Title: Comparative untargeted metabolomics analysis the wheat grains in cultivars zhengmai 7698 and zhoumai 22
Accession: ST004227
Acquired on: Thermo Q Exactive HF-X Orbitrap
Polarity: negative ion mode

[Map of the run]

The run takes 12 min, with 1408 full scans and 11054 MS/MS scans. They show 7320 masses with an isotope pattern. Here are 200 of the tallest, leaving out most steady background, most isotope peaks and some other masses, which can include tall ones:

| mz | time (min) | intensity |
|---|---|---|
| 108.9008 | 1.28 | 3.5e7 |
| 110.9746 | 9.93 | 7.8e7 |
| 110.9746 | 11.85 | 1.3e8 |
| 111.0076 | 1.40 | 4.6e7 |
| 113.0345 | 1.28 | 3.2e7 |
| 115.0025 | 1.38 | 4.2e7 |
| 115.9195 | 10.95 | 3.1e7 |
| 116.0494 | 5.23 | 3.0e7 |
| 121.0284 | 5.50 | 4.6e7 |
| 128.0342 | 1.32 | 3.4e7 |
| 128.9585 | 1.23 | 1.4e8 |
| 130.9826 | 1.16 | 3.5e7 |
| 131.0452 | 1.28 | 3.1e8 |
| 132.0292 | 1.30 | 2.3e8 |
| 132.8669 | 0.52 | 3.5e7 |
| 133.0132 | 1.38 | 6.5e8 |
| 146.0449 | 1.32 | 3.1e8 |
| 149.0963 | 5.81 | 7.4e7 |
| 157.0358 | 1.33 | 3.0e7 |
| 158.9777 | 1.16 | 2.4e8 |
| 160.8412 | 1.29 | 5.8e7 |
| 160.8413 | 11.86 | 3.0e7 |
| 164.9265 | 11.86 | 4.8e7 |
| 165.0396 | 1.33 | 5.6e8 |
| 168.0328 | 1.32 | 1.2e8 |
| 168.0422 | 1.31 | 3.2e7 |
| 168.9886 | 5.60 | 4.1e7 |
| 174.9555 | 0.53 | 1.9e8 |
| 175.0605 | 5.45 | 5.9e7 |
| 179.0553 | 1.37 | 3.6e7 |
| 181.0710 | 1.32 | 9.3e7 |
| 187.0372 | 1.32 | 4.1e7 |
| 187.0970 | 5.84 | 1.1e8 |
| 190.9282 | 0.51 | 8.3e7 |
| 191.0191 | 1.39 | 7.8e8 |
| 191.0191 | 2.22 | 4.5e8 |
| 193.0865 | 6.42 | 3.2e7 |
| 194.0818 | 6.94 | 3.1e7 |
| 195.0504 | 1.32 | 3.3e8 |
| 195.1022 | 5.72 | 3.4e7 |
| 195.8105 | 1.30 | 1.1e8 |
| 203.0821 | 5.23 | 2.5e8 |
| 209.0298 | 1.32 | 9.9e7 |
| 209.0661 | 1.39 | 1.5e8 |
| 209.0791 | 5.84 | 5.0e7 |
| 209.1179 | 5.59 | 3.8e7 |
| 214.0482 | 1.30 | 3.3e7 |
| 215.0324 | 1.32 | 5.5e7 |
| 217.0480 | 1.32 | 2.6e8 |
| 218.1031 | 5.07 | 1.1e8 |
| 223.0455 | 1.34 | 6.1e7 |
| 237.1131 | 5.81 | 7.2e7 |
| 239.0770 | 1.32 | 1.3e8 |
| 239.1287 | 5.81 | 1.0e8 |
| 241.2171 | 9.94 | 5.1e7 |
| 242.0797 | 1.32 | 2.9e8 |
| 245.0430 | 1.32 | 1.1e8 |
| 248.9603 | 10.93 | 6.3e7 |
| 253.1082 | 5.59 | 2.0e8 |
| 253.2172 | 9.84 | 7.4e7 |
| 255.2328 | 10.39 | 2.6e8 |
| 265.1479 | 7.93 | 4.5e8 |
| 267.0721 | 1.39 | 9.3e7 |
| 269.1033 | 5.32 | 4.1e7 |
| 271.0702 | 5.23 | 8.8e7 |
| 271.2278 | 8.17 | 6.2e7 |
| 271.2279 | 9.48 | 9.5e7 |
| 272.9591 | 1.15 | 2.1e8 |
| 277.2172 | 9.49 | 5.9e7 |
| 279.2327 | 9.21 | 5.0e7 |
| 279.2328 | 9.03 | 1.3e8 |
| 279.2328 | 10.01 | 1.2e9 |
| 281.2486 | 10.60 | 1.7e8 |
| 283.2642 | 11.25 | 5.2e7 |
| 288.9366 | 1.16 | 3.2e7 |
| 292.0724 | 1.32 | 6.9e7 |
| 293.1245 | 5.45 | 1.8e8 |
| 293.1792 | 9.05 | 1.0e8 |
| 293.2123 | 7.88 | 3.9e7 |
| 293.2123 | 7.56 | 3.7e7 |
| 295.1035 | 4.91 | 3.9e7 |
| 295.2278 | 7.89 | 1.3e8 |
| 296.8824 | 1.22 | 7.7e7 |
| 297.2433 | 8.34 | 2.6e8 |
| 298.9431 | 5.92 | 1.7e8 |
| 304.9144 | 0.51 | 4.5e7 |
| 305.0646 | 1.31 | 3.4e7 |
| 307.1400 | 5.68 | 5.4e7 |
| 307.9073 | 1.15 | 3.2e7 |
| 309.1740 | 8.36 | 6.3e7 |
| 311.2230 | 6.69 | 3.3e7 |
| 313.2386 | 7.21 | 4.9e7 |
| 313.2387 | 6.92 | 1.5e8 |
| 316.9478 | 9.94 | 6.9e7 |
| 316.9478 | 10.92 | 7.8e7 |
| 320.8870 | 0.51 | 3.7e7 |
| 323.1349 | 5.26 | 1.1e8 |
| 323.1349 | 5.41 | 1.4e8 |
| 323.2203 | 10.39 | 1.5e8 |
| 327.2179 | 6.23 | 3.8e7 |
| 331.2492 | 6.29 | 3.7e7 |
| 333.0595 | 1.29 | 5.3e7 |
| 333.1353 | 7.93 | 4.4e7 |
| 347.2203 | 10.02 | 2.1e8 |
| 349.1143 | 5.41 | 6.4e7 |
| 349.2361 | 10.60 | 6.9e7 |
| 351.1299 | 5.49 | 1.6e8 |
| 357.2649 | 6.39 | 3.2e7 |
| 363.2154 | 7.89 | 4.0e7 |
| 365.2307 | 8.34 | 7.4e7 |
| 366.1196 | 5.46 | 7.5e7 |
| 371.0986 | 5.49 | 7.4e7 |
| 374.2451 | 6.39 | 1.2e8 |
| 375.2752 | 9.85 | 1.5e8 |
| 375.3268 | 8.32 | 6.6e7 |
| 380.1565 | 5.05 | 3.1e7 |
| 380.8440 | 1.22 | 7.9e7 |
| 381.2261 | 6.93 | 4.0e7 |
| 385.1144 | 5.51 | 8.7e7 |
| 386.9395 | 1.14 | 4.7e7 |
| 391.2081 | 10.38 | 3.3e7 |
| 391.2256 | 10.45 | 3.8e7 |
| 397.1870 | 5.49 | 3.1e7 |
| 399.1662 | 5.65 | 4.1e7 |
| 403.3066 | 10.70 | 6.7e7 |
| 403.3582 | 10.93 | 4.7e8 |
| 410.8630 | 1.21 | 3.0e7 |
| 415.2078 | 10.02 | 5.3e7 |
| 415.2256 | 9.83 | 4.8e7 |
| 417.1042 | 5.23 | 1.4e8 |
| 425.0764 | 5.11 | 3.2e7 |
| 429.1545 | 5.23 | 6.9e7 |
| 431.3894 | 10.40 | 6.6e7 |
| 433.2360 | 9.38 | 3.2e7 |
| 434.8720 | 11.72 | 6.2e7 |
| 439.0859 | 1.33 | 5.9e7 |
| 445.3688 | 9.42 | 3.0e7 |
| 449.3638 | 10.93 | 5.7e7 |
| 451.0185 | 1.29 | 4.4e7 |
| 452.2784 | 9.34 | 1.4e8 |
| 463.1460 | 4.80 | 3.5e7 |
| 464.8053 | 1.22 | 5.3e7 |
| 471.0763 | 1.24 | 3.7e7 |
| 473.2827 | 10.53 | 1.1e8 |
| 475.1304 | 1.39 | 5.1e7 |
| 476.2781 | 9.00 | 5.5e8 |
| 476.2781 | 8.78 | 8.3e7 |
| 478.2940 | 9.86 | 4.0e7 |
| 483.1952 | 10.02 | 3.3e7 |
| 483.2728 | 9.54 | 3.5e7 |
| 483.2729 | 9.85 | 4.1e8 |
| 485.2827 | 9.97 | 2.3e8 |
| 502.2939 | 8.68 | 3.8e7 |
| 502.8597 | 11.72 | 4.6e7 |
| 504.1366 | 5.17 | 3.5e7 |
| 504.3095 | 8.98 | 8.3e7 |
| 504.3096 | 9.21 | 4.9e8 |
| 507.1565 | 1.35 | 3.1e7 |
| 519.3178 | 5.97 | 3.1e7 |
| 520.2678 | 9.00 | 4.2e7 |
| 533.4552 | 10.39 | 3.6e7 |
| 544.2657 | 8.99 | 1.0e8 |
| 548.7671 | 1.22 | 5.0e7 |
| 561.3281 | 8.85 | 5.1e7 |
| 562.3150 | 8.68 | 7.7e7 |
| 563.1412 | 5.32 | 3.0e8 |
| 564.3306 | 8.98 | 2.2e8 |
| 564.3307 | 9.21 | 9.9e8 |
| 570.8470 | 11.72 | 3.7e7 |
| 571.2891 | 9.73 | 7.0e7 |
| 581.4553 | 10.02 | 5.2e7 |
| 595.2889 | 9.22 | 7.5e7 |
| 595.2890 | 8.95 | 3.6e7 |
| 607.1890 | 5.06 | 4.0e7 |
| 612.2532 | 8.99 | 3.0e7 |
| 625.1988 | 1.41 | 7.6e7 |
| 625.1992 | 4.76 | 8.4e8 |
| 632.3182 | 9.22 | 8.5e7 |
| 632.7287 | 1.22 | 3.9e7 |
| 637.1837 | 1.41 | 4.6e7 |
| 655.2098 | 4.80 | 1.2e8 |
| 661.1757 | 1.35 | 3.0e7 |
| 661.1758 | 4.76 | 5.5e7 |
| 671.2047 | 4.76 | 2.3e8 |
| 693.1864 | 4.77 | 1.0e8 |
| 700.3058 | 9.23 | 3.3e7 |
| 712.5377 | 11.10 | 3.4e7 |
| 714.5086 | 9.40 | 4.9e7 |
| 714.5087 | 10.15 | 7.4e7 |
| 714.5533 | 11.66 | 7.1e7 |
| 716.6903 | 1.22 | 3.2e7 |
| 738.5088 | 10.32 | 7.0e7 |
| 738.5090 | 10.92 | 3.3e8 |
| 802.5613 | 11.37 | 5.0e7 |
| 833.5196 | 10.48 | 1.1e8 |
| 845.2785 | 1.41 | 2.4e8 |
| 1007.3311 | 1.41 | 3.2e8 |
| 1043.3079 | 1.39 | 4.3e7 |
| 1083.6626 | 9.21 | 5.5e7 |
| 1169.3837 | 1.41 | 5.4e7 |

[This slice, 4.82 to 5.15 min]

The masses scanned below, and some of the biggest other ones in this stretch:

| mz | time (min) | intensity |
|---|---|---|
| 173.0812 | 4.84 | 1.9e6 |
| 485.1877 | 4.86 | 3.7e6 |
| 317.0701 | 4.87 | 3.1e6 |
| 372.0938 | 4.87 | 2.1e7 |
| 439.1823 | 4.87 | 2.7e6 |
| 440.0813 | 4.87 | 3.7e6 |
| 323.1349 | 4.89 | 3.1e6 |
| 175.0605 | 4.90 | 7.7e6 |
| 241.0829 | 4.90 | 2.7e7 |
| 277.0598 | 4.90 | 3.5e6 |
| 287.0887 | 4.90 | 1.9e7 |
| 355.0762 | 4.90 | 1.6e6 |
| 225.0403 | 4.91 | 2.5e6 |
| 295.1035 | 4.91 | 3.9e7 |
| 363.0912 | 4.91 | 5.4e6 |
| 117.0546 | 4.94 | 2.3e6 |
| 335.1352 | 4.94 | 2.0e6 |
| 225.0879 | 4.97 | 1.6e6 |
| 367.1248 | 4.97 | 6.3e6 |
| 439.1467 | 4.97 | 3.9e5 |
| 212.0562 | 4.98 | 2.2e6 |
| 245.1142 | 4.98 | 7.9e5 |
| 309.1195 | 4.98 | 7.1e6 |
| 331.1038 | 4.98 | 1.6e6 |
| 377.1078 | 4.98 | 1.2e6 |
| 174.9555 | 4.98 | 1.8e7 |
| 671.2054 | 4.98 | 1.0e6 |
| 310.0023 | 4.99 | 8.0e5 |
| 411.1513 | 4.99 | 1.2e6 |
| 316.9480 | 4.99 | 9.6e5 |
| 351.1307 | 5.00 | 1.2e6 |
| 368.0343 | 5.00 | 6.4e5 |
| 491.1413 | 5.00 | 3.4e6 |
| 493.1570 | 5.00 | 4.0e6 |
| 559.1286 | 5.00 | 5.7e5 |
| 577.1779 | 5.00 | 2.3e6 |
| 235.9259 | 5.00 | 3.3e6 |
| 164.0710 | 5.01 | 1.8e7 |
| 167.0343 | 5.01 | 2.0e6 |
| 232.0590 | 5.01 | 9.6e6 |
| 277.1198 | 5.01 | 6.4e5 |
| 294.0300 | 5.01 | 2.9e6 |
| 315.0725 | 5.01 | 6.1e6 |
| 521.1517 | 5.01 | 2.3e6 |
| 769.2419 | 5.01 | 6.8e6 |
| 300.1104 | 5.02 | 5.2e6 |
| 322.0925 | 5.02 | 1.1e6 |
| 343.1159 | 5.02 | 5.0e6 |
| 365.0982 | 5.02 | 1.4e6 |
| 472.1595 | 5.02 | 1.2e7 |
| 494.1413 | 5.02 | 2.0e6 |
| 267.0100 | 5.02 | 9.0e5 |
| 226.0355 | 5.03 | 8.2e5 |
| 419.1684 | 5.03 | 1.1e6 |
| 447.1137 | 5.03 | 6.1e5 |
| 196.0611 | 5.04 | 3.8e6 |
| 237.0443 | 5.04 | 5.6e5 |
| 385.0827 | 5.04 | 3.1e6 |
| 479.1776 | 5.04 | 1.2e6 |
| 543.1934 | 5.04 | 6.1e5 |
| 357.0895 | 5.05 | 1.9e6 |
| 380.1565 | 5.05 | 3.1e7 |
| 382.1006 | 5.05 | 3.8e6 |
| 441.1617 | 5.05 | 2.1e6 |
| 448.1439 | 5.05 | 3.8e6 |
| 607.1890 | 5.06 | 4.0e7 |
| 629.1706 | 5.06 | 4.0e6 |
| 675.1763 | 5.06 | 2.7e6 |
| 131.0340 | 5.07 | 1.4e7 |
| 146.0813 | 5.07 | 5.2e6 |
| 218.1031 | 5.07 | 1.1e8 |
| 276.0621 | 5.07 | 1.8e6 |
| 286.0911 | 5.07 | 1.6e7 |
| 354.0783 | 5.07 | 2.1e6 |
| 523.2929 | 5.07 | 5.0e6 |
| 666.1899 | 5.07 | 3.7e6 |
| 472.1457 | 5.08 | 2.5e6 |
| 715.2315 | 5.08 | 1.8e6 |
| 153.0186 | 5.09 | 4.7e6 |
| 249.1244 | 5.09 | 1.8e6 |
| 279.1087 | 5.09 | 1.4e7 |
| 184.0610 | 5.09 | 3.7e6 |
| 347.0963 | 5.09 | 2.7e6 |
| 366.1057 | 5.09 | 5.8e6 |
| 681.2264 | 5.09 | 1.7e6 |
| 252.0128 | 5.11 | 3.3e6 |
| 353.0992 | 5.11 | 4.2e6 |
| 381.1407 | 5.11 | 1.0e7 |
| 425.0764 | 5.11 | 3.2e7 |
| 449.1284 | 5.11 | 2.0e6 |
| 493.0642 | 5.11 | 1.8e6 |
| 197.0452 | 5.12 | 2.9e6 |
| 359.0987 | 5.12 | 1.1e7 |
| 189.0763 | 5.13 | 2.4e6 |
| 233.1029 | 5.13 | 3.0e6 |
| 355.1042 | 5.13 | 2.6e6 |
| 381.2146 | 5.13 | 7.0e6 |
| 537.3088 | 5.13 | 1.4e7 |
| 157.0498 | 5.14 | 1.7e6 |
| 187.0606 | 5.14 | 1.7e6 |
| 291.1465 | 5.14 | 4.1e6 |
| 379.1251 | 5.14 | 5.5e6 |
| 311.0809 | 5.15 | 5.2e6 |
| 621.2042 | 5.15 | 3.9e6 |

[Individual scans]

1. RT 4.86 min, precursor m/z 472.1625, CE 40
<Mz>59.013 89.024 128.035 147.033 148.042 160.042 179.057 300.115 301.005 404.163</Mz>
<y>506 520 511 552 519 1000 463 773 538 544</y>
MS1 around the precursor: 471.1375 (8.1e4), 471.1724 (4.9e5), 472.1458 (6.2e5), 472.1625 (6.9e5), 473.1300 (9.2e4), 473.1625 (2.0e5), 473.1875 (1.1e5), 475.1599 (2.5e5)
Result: Likely metal adduct ion. Confidence 0.50.

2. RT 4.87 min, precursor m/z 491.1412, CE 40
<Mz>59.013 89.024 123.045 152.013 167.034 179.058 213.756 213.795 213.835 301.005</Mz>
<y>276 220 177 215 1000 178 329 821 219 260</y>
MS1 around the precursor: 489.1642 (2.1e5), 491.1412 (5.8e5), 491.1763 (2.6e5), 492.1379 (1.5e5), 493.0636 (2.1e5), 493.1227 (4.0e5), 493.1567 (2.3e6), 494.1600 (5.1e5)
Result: Composition C20H27O14-; not identified further.

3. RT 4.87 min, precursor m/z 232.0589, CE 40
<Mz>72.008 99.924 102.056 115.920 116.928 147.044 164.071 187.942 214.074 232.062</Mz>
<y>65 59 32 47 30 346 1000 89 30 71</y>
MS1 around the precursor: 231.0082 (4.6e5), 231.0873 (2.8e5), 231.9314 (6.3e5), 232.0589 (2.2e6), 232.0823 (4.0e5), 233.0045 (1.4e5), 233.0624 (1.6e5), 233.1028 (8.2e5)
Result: Likely Phenylalanine, NC(Cc1ccccc1)C(=O)O (C9H11NO2, [M-H+HCOONa]-). This ion alone may not settle the call. Confidence 0.80.
Fragment ions:
  m/z 164.071 C9H10NO2- (loss of CHNaO2)
  m/z 147.044 C9H7O2- (loss of CH4NNaO2)
  m/z 72.008 C2H2NO2-

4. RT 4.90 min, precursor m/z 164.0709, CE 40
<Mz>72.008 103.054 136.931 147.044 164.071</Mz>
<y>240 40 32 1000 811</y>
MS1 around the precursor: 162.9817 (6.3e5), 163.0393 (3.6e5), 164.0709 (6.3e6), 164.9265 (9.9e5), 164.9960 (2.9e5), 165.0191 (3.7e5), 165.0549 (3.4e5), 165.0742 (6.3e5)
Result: Elutes with scan 3, and together they fit one molecule, C9H11NO2, as [M-H+HCOONa]- there and [M-H]- here. C9H11NO2, seen as [M-H]-; assigned to Phenylalanine, NC(Cc1ccccc1)C(=O)O. Confidence 0.97.
Chance of each structure for C9H11NO2 [M-H]-:
  Phenylalanine, NC(Cc1ccccc1)C(=O)O 0.97
  other 0.03
Fragment ions:
  m/z 164.071 C9H10NO2- precursor
  m/z 147.044 C9H7O2- (loss of NH3)
  m/z 103.054 C8H7- (loss of CH3NO2)
  m/z 72.008 C2H2NO2- (loss of C7H8)

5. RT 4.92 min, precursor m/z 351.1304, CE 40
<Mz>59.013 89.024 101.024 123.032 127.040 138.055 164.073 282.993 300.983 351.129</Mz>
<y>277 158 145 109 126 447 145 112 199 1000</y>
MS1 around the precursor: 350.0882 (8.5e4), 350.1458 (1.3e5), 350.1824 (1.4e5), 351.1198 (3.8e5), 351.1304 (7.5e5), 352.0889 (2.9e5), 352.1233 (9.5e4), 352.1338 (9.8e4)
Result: No formula scored well. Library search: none.

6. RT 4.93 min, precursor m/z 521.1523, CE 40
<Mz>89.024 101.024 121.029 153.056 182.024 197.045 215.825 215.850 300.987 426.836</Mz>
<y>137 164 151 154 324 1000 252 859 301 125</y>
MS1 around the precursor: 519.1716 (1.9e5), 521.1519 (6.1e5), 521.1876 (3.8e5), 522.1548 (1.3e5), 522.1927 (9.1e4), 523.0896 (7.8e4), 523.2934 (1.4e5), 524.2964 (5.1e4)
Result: Composition C21H29O15-; not identified further.

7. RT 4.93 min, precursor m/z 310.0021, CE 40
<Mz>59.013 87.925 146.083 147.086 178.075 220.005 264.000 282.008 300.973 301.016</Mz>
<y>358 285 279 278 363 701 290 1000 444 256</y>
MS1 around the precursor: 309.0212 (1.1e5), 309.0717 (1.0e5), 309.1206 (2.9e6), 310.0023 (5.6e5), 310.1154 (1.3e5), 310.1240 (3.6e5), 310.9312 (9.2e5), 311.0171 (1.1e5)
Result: No formula scored well. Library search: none.

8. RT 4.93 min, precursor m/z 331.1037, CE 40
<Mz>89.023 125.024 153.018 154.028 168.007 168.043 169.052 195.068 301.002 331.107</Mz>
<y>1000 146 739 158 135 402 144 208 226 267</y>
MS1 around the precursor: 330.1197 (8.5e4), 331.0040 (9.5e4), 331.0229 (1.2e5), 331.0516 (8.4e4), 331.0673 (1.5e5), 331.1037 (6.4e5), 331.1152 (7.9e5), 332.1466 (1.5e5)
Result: Tentative composition C14H19O9-. Confidence 0.67. The spectrum may be mixed.
Fragment ions:
  m/z 168.043 C8H8O4-•
  m/z 153.018 C7H5O4-
  m/z 125.024 C6H5O3-
  m/z 89.023 C3H5O3-

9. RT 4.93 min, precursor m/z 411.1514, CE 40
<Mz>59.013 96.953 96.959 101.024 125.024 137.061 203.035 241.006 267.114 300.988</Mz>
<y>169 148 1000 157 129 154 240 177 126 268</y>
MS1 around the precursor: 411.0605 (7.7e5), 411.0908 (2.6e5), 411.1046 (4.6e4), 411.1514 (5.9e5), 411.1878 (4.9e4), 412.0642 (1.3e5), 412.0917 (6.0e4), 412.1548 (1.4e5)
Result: Tentative composition C16H27O12-. This ion alone may not settle the call. The spectrum may be mixed.

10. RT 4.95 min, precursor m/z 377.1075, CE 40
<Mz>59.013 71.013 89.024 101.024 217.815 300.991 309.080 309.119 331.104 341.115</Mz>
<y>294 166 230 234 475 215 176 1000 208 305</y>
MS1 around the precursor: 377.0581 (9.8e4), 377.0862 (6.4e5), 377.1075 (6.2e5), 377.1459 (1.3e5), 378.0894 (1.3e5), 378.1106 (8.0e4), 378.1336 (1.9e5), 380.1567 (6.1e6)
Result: Composition C15H21O11-; not identified further. This scan alone may not settle the call. The spectrum may be mixed.

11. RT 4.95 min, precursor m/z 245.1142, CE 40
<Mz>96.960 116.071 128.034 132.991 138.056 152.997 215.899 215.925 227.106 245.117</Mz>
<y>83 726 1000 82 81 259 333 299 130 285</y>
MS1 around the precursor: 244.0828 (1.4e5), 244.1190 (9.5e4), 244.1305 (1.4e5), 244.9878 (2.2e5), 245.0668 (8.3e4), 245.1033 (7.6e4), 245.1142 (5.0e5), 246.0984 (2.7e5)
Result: Likely formula C10H18N2O5 ([M-H]-, ion C10H17N2O5-). Confidence 0.92.
Fragment ions:
  m/z 138.056 C7H8NO2-
  m/z 128.034 C5H6NO3-
  m/z 116.071 C5H10NO2-

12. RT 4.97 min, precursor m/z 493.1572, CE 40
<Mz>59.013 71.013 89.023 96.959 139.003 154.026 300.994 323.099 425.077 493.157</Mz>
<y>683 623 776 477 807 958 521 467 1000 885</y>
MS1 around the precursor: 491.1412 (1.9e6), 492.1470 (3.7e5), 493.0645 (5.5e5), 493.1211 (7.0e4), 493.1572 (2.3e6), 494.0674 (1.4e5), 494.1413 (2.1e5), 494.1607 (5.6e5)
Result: No formula scored well. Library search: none.

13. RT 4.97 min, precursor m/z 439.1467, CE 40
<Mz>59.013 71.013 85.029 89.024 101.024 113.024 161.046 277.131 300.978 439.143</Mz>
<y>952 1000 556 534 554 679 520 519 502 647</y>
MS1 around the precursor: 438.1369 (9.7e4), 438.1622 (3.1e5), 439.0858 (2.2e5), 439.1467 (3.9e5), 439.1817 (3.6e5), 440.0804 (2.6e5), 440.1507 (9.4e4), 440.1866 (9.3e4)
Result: Tentative composition C17H27O13-. Confidence 0.84. The spectrum may be mixed.
Chance of each structure for C17H28O13 [M-H]-:
  OCCC=C=C(O)OCC1OC(OC2(CO)OC(CO)C(O)C2O)C(O)C(O)C1O 0.05
  CC(OCC1OC(OC2(CO)OC(CO)C(O)C2O)C(O)C(O)C1O)=C(C)C(=O)O 0.04
  COC1OC(COC2OC(CO)C(O)C2O)C2(OC3OC(CO)C(O)C3O)COC12 0.03
  other 0.88
Fragment ions:
  m/z 439.143 C17H27O13- precursor
  m/z 113.024 C5H5O3-
  m/z 101.024 C4H5O3-
  m/z 89.024 C3H5O3-
  m/z 85.029 C4H5O2-
  m/z 71.013 C3H3O2-
  m/z 59.013 C2H3O2-

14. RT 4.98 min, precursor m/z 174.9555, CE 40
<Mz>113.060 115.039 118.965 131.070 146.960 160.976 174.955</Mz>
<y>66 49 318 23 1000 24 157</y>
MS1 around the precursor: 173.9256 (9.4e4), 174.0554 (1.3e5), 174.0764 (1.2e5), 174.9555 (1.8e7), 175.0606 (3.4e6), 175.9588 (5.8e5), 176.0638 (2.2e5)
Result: Mass differences fit CO to 146.960. No formula scored well. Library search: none.

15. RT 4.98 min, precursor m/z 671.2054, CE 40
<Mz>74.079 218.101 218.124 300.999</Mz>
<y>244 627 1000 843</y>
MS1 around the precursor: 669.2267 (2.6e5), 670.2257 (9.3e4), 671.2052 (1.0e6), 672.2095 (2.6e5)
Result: Tentative composition C26H39O20-. This ion alone may not settle the call. Much of the strong signal is not assigned to this ion.

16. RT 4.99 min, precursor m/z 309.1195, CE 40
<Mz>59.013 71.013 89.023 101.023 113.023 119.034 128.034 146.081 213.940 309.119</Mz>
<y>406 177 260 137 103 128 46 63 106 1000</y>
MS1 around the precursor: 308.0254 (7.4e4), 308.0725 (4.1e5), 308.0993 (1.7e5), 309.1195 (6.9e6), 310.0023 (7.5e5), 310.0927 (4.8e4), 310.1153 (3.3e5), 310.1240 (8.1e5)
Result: No formula scored well. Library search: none.

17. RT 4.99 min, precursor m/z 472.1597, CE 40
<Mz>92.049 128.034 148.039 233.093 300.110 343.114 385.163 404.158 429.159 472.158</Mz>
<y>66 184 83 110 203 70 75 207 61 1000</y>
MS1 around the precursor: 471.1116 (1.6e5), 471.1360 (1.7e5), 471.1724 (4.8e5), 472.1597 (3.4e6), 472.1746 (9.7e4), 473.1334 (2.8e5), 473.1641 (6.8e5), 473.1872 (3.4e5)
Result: Mass differences fit C5H7NO3 to 343.114. No formula scored well. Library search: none.

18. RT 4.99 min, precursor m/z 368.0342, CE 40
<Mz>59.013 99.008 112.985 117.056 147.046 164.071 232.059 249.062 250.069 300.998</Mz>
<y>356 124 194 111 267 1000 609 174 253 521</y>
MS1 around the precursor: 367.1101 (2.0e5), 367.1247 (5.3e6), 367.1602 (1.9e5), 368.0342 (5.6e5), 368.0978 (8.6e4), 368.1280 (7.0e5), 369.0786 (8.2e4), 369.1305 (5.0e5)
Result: No formula scored well. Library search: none. The spectrum may be mixed.

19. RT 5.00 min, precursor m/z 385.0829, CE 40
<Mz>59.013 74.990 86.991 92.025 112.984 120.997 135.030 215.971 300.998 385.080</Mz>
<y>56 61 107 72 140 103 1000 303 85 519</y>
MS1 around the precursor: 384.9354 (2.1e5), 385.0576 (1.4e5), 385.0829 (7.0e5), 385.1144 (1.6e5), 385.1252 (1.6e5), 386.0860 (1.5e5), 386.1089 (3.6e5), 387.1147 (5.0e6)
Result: Candidate ion formulas, none certain: C14H17N4O7S- 0.20. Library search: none. The spectrum may be mixed.

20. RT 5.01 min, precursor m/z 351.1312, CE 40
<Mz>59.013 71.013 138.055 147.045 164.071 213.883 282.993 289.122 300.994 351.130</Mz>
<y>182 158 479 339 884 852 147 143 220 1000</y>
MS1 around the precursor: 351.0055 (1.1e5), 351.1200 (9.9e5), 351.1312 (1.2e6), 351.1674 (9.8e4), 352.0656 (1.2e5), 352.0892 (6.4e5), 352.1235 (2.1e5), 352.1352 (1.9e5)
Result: No formula scored well. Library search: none. The spectrum may be mixed.

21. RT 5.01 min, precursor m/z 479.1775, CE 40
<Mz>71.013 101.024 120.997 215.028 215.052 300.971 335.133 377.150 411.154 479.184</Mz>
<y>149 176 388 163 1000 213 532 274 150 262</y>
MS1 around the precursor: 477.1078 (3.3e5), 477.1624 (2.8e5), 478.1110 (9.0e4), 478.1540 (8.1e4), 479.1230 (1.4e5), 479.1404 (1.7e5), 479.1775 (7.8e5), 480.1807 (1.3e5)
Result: Tentative composition C20H31O13-. This scan alone may not settle the call. Much of the strong signal is not assigned to this ion.

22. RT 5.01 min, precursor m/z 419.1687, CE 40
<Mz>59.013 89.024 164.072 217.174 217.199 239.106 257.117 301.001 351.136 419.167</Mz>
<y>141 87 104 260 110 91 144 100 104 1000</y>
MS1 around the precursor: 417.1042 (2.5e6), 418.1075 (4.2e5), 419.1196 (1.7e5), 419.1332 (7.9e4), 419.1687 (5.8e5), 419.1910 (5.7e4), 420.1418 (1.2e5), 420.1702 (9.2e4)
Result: No formula scored well. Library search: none.

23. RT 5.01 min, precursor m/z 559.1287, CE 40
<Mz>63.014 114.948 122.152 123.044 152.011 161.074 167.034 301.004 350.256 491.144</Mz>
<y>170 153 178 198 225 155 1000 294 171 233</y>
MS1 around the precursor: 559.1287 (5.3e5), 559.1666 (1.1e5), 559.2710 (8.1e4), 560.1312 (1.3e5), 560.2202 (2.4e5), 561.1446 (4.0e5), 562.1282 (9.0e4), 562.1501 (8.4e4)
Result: Composition C21H28NaO16-; not identified further. Confidence 0.94. Class: Tannins. This ion alone may not settle the call.
Fragment ions:
  m/z 167.034 C8H7O4-
  m/z 152.011 C7H4O4-•
  m/z 123.044 C7H7O2-

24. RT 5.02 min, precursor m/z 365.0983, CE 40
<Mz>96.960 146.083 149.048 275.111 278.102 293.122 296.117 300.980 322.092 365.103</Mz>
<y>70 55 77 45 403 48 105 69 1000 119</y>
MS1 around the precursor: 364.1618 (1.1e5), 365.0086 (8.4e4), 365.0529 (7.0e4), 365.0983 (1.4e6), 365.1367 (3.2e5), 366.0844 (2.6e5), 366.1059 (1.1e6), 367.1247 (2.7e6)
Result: Composition C15H14N6NaO4-; not identified further. This ion alone may not settle the call.

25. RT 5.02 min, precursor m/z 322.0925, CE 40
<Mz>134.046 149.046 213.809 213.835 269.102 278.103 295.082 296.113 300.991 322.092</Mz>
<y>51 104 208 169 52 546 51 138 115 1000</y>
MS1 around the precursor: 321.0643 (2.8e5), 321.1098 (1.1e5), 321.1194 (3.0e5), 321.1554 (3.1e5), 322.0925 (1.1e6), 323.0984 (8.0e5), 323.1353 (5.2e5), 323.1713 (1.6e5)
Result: No formula scored well. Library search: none.

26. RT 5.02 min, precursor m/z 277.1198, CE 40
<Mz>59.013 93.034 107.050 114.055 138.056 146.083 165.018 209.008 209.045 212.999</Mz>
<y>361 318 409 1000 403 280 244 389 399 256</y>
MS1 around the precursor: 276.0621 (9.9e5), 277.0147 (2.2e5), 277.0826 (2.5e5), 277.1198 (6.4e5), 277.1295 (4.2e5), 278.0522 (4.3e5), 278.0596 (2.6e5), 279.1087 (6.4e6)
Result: No formula scored well. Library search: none. The spectrum may be mixed.

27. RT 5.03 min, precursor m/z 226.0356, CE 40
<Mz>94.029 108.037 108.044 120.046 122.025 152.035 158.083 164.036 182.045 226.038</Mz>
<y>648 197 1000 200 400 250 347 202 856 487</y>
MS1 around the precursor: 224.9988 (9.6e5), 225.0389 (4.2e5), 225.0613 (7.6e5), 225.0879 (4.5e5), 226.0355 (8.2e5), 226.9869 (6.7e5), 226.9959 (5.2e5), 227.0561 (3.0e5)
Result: Composition C9H8NO6-; not identified further. Confidence 0.94.
Fragment ions:
  m/z 182.045 C8H8NO4- (loss of CO2)
  m/z 108.044 C6H6NO-
  m/z 94.029 C5H4NO-

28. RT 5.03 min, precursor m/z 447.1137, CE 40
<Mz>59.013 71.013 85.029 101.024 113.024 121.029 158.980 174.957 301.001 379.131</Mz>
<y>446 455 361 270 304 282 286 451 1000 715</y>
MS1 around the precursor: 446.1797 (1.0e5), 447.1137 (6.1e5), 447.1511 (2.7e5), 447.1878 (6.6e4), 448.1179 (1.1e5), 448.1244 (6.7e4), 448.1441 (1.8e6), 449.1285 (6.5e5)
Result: No formula scored well. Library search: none.

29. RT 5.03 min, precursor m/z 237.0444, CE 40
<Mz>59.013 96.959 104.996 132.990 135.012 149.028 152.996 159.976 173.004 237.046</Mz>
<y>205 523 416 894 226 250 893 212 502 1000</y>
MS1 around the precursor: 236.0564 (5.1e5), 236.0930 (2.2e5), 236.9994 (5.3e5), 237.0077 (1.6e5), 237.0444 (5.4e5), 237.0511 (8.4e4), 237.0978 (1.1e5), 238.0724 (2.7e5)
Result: No formula scored well. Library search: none. The spectrum may be mixed.

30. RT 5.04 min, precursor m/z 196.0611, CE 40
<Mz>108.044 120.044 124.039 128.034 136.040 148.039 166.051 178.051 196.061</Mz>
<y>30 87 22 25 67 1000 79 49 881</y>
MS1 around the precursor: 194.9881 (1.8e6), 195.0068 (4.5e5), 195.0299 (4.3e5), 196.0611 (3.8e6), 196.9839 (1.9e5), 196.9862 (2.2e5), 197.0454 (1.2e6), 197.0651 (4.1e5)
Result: Likely formula C9H11NO4 ([M-H]-, ion C9H10NO4-). Confidence 0.84.
Fragment ions:
  m/z 196.061 C9H10NO4- precursor
  m/z 178.051 C9H8NO3- (loss of H2O)
  m/z 166.051 C8H8NO3- (loss of CH2O)
  m/z 148.039 C8H6NO2- (loss of CH4O2)
  m/z 136.040 C7H6NO2- (loss of C2H4O2)
  m/z 120.044 C7H6NO- (loss of C2H4O3)

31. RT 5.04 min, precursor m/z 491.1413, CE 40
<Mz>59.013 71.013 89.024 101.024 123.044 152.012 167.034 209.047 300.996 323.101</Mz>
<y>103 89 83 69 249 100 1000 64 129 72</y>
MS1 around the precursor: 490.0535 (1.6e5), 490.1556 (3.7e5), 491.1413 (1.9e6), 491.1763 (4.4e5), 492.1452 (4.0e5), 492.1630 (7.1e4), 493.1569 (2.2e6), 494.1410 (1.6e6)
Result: Composition C20H27O14-; not identified further. Confidence 1.00.
Fragment ions:
  m/z 167.034 C8H7O4-
  m/z 123.044 C7H7O2-
  m/z 101.024 C4H5O3-
  m/z 89.024 C3H5O3-
  m/z 71.013 C3H3O2-
  m/z 59.013 C2H3O2-

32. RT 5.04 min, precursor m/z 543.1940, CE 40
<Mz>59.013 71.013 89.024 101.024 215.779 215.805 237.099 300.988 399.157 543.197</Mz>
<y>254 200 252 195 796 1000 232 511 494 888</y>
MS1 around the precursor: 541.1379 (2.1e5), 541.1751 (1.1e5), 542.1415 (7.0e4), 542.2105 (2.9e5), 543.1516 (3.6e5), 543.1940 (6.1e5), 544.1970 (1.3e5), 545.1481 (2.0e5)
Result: No formula scored well. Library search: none.

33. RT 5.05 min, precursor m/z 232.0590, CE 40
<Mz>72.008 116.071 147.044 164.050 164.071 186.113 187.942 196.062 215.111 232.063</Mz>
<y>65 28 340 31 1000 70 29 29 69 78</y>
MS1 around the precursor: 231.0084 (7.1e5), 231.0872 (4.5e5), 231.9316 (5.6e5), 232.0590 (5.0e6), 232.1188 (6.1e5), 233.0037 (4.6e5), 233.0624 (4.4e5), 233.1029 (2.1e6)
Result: Likely Phenylalanine, NC(Cc1ccccc1)C(=O)O (C9H11NO2, [M-H+HCOONa]-). This ion alone may not settle the call. Confidence 0.89.
Fragment ions:
  m/z 164.071 C9H10NO2- (loss of CHNaO2)
  m/z 147.044 C9H7O2- (loss of CH4NNaO2)
  m/z 72.008 C2H2NO2-

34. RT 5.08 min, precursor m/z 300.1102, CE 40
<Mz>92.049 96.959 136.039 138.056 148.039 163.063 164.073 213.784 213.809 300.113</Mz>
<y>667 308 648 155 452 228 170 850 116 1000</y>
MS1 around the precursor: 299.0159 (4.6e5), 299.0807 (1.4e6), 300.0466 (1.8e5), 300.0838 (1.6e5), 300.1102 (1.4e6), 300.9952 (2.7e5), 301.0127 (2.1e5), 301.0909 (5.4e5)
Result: Mass differences fit C6H10O5 to 138.056. No formula scored well. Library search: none.

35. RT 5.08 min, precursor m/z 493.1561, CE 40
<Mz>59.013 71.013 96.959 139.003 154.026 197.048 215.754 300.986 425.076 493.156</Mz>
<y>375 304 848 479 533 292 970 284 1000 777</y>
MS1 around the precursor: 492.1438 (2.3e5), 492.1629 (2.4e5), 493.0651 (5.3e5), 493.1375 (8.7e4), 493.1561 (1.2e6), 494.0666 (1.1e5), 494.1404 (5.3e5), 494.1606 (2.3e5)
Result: No formula scored well. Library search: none.

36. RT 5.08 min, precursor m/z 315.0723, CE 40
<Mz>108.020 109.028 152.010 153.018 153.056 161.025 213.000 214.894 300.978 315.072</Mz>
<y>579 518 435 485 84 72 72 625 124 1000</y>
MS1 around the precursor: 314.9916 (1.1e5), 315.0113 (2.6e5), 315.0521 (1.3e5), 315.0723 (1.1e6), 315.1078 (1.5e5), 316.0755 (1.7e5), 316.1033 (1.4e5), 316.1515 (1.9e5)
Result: Mass differences fit C6H10O5 to 153.018. No formula scored well. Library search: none.

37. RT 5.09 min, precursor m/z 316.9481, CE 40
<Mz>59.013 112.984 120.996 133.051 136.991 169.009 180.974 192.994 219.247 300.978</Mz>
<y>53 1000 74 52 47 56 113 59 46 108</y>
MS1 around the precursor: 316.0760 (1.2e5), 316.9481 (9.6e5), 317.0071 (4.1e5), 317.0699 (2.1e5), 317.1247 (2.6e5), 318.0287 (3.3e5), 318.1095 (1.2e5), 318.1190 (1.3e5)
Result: No formula scored well. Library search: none. The spectrum may be mixed.

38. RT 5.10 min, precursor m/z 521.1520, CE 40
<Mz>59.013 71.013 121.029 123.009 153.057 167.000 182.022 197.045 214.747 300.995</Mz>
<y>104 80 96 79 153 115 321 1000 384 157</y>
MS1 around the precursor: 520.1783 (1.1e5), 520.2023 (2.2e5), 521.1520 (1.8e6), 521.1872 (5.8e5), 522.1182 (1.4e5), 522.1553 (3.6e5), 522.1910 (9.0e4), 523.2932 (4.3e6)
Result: Tentative composition C21H29O15-. This scan alone may not settle the call.

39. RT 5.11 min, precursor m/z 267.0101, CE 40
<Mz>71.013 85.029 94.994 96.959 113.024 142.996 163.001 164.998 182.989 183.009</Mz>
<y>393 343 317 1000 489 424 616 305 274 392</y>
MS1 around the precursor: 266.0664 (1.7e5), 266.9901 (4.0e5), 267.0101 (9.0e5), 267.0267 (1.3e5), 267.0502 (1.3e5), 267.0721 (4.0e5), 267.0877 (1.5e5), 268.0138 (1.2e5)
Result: No formula scored well. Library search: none. The spectrum may be mixed.

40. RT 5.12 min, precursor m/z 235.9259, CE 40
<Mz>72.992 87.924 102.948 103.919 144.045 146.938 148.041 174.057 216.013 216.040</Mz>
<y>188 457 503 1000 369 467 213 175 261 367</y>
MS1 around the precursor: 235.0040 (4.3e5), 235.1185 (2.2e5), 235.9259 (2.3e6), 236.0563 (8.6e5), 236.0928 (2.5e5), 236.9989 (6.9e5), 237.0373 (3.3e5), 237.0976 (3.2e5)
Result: Likely inorganic or metal-containing ion. This scan alone may not settle the call. Confidence 0.78.

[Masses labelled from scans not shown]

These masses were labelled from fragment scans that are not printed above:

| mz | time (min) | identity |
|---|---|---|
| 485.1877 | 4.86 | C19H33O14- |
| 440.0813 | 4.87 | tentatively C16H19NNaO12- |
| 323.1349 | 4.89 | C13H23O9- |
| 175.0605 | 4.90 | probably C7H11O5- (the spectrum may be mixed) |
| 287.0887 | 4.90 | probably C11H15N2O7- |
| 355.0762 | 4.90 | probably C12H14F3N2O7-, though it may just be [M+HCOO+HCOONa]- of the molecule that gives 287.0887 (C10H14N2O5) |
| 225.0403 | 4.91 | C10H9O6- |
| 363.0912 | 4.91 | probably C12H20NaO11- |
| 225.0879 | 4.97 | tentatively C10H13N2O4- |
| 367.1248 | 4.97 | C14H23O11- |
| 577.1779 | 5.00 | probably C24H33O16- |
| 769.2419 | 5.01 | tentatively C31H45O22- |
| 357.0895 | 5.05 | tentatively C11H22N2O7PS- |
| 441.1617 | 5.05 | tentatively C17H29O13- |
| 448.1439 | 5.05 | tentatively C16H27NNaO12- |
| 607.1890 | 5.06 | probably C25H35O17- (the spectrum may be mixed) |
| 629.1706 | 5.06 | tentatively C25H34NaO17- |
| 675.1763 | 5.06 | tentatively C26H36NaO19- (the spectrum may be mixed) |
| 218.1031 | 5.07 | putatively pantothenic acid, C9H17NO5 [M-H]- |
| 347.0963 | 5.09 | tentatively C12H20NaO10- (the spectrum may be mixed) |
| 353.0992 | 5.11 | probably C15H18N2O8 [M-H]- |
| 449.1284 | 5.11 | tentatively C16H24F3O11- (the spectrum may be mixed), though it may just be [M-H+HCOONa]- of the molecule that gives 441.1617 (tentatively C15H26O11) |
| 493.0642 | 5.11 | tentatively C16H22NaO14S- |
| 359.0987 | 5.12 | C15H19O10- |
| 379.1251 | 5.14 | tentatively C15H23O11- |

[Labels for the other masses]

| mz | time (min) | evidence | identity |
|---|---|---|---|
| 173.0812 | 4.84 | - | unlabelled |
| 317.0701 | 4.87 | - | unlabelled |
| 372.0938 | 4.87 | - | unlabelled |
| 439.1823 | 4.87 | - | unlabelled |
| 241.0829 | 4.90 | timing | probably [M-H]- of the molecule that gives 287.0887 (C10H14N2O5) |
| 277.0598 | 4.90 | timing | probably [M+Cl]- of the molecule that gives 287.0887 (C10H14N2O5) |
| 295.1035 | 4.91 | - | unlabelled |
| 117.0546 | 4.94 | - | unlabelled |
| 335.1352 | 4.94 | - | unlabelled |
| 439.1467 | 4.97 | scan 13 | tentatively C17H27O13- (the spectrum may be mixed) |
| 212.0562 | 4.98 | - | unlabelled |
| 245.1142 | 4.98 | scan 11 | probably C10H18N2O5 [M-H]- |
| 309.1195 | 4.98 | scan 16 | unlabelled |
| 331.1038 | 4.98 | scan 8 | tentatively C14H19O9- (the spectrum may be mixed) |
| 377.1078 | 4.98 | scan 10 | probably C15H21O11- (the spectrum may be mixed) |
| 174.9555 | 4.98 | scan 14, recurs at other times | unlabelled (perhaps background, or a peak's tail) |
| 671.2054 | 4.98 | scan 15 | tentatively C26H39O20- (the spectrum may be mixed) |
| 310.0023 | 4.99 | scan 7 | unlabelled |
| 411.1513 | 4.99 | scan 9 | tentatively C16H27O12- (the spectrum may be mixed) |
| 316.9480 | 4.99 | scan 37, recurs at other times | unlabelled (perhaps background, or a peak's tail) |
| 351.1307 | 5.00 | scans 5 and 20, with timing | probably [2M+Na-2H]- of the molecule that gives 164.0710 (Phenylalanine) |
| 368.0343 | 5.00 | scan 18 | unlabelled |
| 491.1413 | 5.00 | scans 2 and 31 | probably C20H27O14- |
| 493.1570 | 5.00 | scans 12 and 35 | unlabelled |
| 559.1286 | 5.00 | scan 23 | probably C21H28NaO16- |
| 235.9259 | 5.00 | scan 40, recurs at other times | probably an inorganic or metal-containing ion (perhaps background, or a peak's tail) |
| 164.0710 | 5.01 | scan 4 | Phenylalanine, C9H11NO2 [M-H]- |
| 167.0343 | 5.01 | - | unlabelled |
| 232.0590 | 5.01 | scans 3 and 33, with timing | probably [M-H+HCOONa]- of the molecule that gives 164.0710 (Phenylalanine) |
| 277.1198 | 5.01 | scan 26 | unlabelled |
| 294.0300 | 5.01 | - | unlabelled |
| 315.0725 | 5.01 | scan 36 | unlabelled |
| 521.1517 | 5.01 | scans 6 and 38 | probably C21H29O15- |
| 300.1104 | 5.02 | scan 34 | unlabelled |
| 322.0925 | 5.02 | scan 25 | unlabelled |
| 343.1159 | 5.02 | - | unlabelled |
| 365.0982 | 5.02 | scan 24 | probably C15H14N6NaO4- |
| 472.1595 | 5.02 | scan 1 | probably a metal adduct ion |
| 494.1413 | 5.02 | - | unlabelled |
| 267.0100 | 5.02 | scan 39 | unlabelled |
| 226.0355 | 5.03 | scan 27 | C9H8NO6- |
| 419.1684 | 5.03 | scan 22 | unlabelled |
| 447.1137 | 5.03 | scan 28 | unlabelled |
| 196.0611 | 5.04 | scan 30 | probably C9H11NO4 [M-H]- |
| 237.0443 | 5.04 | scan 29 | unlabelled |
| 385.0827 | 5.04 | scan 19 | unlabelled |
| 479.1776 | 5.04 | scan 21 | tentatively C20H31O13- (the spectrum may be mixed) |
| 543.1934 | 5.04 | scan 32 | unlabelled |
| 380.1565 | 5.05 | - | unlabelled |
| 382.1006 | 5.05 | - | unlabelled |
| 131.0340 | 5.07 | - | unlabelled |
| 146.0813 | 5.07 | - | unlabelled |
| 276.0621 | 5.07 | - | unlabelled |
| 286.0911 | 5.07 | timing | probably [M-H+HCOONa]- of the molecule that gives 218.1031 (putatively pantothenic acid) |
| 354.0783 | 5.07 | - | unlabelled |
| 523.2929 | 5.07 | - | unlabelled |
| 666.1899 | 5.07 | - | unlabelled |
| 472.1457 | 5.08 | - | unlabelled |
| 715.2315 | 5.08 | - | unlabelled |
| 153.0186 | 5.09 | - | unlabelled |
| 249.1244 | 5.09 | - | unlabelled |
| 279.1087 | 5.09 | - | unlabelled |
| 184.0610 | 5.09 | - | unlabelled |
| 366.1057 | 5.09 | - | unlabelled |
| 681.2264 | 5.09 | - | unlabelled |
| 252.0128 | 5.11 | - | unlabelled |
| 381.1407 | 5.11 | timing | probably [M-H]- of the molecule that gives 441.1617 (tentatively C15H26O11) |
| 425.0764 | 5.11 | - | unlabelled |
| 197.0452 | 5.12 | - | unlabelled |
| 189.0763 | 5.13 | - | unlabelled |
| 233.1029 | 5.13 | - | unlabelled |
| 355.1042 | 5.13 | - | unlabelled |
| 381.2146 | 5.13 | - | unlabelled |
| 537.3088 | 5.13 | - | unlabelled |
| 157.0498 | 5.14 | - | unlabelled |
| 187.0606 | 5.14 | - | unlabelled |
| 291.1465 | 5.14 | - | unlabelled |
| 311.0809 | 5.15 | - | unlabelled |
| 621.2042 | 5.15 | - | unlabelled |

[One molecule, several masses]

- At 4.90 min, 3 masses probably come from one molecule, C10H14N2O5: 287.0887 [M+HCOO]-, 241.0829 [M-H]- and 277.0598 [M+Cl]-.
- At 5.01 min, 3 masses probably come from one molecule, Phenylalanine (C9H11NO2): 164.0710 [M-H]-, 232.0590 [M-H+HCOONa]- and 351.1307 [2M+Na-2H]-.
- At 5.05 min, 2 masses probably come from one molecule, C15H26O11: 441.1617 [M+CH3COO]- and 381.1407 [M-H]-.
- At 5.07 min, 2 masses probably come from one molecule, putatively pantothenic acid (C9H17NO5): 218.1031 [M-H]- and 286.0911 [M-H+HCOONa]-.